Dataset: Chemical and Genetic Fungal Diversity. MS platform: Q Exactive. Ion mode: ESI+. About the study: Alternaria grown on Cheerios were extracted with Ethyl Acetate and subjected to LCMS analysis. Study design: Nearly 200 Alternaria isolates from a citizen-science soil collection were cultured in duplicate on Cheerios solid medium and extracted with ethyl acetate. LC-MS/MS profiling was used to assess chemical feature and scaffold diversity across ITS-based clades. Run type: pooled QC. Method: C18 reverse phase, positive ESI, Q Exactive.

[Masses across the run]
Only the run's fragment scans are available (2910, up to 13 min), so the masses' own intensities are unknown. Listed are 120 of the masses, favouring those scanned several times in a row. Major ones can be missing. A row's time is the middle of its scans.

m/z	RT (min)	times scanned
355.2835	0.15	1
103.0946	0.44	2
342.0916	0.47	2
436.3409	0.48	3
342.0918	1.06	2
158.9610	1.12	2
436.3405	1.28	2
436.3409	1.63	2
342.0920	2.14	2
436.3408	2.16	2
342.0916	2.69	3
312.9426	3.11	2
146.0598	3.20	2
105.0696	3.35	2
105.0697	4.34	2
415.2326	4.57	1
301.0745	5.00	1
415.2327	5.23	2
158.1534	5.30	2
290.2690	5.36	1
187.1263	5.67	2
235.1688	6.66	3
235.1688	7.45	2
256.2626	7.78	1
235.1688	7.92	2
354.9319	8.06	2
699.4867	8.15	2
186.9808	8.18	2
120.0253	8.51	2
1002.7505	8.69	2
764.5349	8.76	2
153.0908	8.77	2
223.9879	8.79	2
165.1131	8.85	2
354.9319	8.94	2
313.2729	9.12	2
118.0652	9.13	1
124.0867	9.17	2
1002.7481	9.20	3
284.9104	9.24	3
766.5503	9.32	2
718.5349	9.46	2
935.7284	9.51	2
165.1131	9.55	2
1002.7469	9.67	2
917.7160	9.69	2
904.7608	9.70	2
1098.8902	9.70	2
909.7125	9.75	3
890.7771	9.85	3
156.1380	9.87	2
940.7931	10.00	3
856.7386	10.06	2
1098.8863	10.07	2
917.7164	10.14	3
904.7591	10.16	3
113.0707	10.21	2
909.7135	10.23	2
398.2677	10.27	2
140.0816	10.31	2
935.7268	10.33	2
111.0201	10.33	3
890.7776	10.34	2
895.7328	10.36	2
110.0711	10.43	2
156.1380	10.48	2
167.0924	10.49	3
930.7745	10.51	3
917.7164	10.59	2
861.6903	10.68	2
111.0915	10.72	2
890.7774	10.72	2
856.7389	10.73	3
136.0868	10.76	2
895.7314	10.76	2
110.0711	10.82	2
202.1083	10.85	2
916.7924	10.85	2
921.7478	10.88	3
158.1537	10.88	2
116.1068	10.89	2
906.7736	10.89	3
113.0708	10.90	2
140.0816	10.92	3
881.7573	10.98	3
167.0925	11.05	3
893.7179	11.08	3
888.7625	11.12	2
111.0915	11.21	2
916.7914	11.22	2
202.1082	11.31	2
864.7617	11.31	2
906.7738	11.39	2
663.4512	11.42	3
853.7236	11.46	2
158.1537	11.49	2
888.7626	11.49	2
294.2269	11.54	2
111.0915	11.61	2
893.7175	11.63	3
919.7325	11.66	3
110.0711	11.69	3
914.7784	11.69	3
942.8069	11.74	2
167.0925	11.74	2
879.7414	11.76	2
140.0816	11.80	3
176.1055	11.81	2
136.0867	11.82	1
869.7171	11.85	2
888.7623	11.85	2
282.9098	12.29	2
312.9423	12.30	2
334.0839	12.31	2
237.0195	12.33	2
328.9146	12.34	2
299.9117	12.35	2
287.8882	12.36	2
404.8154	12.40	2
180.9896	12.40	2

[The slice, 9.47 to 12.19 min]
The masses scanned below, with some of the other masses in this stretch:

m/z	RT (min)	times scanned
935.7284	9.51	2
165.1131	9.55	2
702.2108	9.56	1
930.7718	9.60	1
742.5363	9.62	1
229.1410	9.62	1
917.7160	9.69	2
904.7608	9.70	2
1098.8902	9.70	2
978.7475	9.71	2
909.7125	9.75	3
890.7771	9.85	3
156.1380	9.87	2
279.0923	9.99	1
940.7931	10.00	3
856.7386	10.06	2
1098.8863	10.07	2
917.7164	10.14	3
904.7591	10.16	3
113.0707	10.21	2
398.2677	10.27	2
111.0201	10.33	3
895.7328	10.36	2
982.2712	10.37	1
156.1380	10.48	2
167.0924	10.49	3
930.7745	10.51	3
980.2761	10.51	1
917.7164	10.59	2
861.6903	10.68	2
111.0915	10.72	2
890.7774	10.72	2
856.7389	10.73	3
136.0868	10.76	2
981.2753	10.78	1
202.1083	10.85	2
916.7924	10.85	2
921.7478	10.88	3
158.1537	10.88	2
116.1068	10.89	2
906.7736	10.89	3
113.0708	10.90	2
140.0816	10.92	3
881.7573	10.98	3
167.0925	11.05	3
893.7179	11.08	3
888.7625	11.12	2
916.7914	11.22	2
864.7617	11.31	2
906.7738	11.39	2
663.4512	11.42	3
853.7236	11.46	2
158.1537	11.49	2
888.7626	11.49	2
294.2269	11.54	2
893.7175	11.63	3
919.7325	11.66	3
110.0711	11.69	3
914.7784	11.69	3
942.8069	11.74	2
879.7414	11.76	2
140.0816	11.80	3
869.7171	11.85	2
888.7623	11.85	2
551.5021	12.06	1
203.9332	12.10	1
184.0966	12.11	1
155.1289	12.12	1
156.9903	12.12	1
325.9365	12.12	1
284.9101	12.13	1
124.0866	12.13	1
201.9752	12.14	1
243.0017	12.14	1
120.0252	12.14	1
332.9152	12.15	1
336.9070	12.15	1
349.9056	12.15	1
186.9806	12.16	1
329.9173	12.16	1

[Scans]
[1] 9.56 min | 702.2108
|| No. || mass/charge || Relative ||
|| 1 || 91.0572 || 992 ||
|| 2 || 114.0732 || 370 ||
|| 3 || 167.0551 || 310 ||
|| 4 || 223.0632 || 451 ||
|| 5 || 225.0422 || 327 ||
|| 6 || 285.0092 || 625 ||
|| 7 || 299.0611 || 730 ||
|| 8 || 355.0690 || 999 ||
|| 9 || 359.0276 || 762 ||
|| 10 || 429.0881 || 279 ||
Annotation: Reads as siloxane background ion. Estimated probability 0.95.

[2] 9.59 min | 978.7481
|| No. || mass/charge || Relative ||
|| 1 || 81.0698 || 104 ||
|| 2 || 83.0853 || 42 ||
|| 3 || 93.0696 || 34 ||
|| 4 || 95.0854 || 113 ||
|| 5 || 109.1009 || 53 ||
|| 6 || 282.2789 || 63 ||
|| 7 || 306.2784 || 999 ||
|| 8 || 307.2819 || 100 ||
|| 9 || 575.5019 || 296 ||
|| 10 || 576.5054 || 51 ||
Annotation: Fragments with one fitting formula: 109.1009 C8H13+, 95.0854 C7H11+, 81.0698 C6H9+.

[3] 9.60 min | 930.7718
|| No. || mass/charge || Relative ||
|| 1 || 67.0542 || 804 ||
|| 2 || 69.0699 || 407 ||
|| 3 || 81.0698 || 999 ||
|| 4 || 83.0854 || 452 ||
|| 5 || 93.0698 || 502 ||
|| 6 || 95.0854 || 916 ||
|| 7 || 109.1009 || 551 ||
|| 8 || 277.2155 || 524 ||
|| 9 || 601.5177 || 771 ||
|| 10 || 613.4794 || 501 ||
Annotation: C57H104NO8+; most likely C57H100O8 as [M+NH4]+. No structure assigned. Estimated probability 0.86.
Annotated peaks: 67.0542: C5H7+; 69.0699: C5H9+; 81.0698: C6H9+; 83.0854: C6H11+; 93.0698: C7H9+; 95.0854: C7H11+; 109.1009: C8H13+; 277.2155: C18H29O2+; 601.5177: C39H69O4+; 613.4794: C39H65O5+

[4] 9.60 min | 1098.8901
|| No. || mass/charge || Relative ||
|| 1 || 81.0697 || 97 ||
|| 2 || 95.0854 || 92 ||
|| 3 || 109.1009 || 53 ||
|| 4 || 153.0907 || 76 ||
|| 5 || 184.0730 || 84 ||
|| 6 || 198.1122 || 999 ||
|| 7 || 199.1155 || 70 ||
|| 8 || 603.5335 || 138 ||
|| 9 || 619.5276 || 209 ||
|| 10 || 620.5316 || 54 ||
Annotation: Fragments with one fitting formula: 109.1009 C8H13+, 95.0854 C7H11+, 81.0697 C6H9+.

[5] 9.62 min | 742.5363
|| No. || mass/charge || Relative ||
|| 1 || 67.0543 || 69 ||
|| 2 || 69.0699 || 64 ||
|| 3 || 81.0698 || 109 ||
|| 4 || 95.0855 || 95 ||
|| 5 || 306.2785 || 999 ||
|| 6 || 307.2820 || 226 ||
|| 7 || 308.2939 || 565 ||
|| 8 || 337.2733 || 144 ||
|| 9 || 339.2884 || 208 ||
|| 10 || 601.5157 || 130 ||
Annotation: [M+H]+ of C41H76NO8P; a weak lead is LNAPE 18:1/N-18:2, CCCCCC=CCC=CCCCCCCCC(=O)NCCOP(=O)(O)OCC(O)COC(=O)CCCCCCCC=CCCCCCCCC or something close to it. Estimated probability 0.56. Class: Glycerophospholipids.
Annotated peaks: 67.0543: C5H7+; 69.0699: C5H9+; 81.0698: C6H9+; 95.0855: C7H11+; 306.2785: C20H36NO+; 308.2939: C20H38NO+; 337.2733: C21H37O3+; 339.2884: C21H39O3+; 601.5157: C39H69O4+ (C2H8NO4P lost)

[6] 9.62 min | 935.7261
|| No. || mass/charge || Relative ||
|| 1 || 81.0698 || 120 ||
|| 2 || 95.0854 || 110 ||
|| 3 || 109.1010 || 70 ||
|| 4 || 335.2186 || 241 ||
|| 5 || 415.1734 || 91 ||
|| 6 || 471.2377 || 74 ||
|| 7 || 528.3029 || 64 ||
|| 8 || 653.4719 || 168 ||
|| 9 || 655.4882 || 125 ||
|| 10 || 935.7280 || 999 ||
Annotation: Ion formula probably C57H100NaO8+.
Annotated peaks: 81.0698: C6H9+; 95.0854: C7H11+; 109.1010: C8H13+; 335.2186: C18H32NaO4+; 528.3029: C29H45NaO7+•; 653.4719: C39H66NaO6+; 655.4882: C39H68NaO6+; 935.7280: C57H100NaO8+ precursor

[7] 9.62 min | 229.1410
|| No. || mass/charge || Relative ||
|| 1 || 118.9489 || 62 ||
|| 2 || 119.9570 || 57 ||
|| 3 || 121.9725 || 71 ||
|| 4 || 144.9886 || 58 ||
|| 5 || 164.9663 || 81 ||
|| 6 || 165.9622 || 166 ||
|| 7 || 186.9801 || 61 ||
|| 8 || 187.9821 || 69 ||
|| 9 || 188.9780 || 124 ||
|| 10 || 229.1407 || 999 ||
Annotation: Ion formula probably C10H22NaO4+. May be an in-source fragment.

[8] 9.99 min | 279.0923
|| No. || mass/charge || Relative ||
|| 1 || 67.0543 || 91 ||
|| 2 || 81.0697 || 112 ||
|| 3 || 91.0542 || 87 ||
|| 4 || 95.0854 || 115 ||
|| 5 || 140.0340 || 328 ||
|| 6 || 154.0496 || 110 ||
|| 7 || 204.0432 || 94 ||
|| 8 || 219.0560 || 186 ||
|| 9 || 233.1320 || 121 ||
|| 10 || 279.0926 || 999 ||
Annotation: Fragments with one fitting formula: 67.0543 C5H7+.

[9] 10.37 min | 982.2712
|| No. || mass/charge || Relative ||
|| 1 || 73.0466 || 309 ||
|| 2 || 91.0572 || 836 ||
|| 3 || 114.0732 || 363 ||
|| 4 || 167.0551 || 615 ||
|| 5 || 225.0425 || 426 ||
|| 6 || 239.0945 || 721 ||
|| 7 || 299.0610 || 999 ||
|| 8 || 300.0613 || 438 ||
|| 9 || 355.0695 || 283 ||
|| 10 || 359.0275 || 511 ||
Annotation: Reads as siloxane background ion. Estimated probability 0.95.

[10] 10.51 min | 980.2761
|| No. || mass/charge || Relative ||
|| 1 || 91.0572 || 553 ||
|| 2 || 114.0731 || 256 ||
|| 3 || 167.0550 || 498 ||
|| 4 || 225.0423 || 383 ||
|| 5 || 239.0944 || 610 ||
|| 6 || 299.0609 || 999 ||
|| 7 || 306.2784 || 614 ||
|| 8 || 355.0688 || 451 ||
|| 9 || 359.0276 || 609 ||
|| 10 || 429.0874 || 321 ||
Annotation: Reads as siloxane background ion. Estimated probability 0.95.

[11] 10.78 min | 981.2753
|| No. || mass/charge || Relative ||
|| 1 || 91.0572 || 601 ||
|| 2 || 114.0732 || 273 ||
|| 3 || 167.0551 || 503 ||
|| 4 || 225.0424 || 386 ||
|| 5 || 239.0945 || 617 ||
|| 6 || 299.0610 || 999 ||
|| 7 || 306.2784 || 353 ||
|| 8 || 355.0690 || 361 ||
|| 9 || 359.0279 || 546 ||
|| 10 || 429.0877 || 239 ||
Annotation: Reads as siloxane background ion. Estimated probability 0.95.

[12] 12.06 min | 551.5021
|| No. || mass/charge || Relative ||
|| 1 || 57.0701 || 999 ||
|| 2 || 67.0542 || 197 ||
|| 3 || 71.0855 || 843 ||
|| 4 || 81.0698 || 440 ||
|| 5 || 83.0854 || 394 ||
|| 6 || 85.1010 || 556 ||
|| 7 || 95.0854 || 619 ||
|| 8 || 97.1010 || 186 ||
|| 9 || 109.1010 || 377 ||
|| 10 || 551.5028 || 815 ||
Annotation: Composition C35H67O4+; not identified further. Estimated probability 1.00. Class: Glycerolipids.
Annotated peaks: 57.0701: C4H9+; 67.0542: C5H7+; 71.0855: C5H11+; 81.0698: C6H9+; 83.0854: C6H11+; 85.1010: C6H13+; 95.0854: C7H11+; 97.1010: C7H13+; 109.1010: C8H13+; 551.5028: C35H67O4+ precursor

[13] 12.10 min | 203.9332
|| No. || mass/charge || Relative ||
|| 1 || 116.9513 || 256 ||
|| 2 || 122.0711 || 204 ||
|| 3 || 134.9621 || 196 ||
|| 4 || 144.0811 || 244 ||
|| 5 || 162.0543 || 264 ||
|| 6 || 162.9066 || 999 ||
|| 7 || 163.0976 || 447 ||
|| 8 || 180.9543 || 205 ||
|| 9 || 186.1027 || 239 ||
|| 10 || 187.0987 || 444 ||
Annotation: No confident match or formula.

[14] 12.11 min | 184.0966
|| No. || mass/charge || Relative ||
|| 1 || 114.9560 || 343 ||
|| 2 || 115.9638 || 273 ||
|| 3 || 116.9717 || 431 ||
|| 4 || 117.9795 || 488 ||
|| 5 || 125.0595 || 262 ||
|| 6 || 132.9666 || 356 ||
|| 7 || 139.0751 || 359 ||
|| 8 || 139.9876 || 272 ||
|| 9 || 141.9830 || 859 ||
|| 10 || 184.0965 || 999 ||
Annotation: Composition C9H14NO3+; not identified further. This scan alone may not settle the call. Some main peaks are unassigned, so the spectrum may be mixed.

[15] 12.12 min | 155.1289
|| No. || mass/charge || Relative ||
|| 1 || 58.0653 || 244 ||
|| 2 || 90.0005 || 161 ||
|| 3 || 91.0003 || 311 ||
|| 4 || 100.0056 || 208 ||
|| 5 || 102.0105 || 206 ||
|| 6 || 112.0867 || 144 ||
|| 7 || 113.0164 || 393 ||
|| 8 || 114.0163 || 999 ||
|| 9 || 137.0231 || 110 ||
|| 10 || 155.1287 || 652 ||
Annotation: Composition C7H15N4+; not identified further. This scan alone may not settle the call. Some main peaks are unassigned, so the spectrum may be mixed.

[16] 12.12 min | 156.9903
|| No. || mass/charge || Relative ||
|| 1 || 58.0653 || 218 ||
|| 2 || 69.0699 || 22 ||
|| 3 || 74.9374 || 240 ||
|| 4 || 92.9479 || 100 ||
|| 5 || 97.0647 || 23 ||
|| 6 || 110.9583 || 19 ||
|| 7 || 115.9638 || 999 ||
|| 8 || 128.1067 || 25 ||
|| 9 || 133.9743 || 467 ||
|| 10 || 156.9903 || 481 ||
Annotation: Reads as inorganic or metal-containing ion. Estimated probability 0.80.

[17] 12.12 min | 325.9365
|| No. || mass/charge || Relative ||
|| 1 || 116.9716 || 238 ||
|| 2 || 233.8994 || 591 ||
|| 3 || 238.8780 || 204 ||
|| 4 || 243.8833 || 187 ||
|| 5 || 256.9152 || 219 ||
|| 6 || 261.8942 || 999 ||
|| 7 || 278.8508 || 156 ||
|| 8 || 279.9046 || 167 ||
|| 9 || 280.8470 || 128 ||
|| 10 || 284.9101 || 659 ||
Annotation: Reads as inorganic or metal-containing ion. Estimated probability 0.80.

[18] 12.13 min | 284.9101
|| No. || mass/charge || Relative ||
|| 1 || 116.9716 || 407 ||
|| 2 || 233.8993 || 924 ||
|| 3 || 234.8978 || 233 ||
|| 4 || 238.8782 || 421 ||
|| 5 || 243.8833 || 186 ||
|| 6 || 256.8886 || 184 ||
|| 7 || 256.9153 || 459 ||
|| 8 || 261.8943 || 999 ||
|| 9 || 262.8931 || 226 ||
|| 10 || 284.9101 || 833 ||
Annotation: Reads as inorganic or metal-containing ion. Estimated probability 0.80.

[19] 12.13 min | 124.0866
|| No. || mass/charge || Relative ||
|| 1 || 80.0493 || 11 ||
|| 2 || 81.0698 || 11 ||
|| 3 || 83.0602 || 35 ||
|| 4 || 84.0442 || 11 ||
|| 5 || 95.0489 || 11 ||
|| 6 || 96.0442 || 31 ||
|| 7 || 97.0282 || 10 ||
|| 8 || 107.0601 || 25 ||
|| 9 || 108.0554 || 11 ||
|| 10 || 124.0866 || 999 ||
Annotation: Composition C6H10N3+; not identified further.

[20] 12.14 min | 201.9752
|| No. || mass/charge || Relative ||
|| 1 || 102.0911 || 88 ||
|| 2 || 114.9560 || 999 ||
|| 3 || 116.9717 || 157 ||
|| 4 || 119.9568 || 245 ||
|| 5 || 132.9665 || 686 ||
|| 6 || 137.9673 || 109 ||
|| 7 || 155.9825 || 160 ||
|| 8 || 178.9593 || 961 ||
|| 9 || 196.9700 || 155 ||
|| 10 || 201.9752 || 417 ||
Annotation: Reads as inorganic or metal-containing ion. Estimated probability 0.80.

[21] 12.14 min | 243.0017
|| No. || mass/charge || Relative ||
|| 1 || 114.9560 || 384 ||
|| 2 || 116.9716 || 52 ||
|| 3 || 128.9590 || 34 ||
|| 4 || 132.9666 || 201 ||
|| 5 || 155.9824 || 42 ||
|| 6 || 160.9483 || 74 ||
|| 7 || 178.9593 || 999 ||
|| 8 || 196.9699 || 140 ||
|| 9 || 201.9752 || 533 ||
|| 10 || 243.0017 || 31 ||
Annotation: Reads as inorganic or metal-containing ion. Estimated probability 0.80.

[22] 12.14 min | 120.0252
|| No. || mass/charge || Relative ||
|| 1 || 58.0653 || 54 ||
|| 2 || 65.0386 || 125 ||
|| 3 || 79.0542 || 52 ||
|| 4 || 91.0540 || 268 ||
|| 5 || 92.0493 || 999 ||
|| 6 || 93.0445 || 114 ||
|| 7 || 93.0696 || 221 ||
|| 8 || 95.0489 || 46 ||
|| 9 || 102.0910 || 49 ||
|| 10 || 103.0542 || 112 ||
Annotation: Unknown.

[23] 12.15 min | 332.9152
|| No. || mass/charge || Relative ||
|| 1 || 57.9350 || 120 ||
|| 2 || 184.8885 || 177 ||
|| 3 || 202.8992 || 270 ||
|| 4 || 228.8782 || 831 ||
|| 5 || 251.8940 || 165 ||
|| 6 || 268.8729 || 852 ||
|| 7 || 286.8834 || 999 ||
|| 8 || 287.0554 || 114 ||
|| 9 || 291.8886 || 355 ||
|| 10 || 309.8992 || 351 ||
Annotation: Reads as inorganic or metal-containing ion. Estimated probability 0.80.

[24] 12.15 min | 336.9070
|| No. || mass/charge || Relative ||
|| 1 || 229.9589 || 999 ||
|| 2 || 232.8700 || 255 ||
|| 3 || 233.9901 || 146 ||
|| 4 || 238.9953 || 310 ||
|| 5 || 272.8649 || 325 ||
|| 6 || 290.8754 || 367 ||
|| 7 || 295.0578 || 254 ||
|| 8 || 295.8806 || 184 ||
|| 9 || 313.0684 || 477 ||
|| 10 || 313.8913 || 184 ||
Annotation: Reads as inorganic or metal-containing ion. Estimated probability 0.80.

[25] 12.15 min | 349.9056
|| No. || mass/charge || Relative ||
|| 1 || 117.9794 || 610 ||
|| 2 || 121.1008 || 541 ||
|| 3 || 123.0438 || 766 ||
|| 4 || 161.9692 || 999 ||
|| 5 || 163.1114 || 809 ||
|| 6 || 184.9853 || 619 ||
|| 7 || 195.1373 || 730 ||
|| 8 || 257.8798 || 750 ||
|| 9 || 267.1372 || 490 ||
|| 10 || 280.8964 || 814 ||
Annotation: Reads as inorganic or metal-containing ion. This scan alone may not settle the call. Estimated probability 0.78.

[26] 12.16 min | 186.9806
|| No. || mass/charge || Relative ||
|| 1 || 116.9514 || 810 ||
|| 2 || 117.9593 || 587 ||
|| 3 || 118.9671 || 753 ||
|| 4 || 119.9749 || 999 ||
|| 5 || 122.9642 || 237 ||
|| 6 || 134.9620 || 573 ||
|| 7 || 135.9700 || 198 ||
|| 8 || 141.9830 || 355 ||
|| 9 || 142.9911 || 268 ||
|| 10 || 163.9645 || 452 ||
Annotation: Reads as inorganic or metal-containing ion. Estimated probability 0.80.

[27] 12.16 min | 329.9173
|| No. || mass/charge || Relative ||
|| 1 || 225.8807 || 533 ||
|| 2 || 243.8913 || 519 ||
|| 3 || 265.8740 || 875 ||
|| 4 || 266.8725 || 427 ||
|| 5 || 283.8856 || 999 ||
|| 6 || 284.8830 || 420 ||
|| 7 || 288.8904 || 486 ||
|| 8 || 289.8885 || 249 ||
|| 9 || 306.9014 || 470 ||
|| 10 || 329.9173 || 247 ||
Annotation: Reads as inorganic or metal-containing ion. Estimated probability 0.80.

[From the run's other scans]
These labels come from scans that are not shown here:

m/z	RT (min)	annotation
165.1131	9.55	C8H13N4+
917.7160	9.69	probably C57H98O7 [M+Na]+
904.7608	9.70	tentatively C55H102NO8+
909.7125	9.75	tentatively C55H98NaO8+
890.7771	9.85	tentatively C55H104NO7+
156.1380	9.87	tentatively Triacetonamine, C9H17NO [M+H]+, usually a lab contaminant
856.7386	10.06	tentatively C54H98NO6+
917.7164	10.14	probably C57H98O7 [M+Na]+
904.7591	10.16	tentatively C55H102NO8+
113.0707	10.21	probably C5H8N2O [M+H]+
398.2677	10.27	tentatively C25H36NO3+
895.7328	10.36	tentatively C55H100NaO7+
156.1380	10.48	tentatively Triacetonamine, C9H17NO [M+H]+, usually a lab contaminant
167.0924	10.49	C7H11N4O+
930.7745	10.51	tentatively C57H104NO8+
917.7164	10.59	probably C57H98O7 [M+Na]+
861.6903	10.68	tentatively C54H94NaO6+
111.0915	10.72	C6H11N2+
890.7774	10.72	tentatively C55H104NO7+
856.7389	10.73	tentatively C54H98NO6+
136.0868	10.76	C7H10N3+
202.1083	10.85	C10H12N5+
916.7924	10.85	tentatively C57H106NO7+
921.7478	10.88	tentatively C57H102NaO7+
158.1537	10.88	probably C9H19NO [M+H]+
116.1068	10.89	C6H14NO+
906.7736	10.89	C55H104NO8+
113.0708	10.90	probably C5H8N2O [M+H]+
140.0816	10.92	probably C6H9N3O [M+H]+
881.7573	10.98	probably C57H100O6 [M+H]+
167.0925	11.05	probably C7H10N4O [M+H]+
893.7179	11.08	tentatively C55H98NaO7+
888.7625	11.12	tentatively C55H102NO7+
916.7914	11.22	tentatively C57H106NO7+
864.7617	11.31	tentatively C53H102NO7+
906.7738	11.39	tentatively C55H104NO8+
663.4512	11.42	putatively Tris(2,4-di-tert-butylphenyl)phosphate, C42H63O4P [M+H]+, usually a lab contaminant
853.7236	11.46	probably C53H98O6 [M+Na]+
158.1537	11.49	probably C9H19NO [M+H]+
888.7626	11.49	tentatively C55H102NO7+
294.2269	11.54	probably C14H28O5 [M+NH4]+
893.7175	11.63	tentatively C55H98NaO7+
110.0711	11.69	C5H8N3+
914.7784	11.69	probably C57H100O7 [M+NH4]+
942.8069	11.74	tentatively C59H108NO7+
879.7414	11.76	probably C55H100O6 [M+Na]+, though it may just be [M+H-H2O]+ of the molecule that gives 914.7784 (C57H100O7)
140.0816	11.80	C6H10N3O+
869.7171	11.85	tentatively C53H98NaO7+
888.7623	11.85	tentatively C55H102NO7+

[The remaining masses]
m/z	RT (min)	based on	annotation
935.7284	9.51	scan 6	tentatively C57H100NaO8+
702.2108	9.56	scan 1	probably a siloxane background ion
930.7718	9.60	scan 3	probably C57H100O8 [M+NH4]+
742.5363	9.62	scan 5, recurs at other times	tentatively LNAPE 18:1/N-18:2 or an isomer, C41H76NO8P [M+H]+ (perhaps background, or a peak's tail)
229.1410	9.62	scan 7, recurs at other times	tentatively C10H22NaO4+ (perhaps background, or a peak's tail)
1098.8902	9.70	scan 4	not assigned
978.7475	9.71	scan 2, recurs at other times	not assigned (perhaps background, or a peak's tail)
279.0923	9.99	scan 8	not assigned
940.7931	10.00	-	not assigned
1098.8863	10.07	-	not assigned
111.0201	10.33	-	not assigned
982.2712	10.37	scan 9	probably a siloxane background ion
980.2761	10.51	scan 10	probably a siloxane background ion
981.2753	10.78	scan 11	probably a siloxane background ion
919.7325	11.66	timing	probably [M+Na]+ of the molecule that gives 914.7784 (C57H100O7)
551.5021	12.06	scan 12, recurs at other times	C35H67O4+ (perhaps background, or a peak's tail)
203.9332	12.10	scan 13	not assigned
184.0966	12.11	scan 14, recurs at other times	probably C9H14NO3+ (the spectrum may be mixed) (perhaps background, or a peak's tail)
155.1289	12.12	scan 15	probably C7H15N4+ (the spectrum may be mixed)
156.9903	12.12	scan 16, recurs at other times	probably an inorganic or metal-containing ion (perhaps background, or a peak's tail)
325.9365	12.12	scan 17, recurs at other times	probably an inorganic or metal-containing ion (perhaps background, or a peak's tail)
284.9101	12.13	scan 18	probably an inorganic or metal-containing ion
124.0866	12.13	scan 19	probably C6H10N3+
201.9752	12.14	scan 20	probably an inorganic or metal-containing ion
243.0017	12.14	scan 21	probably an inorganic or metal-containing ion
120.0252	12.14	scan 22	not assigned
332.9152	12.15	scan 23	probably an inorganic or metal-containing ion
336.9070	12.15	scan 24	probably an inorganic or metal-containing ion
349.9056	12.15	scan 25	probably an inorganic or metal-containing ion
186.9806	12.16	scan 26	probably an inorganic or metal-containing ion
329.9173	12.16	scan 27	probably an inorganic or metal-containing ion

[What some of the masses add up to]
- At 11.69 min, 2 masses probably come from one molecule, C57H100O7: 914.7784 [M+NH4]+ and 919.7325 [M+Na]+.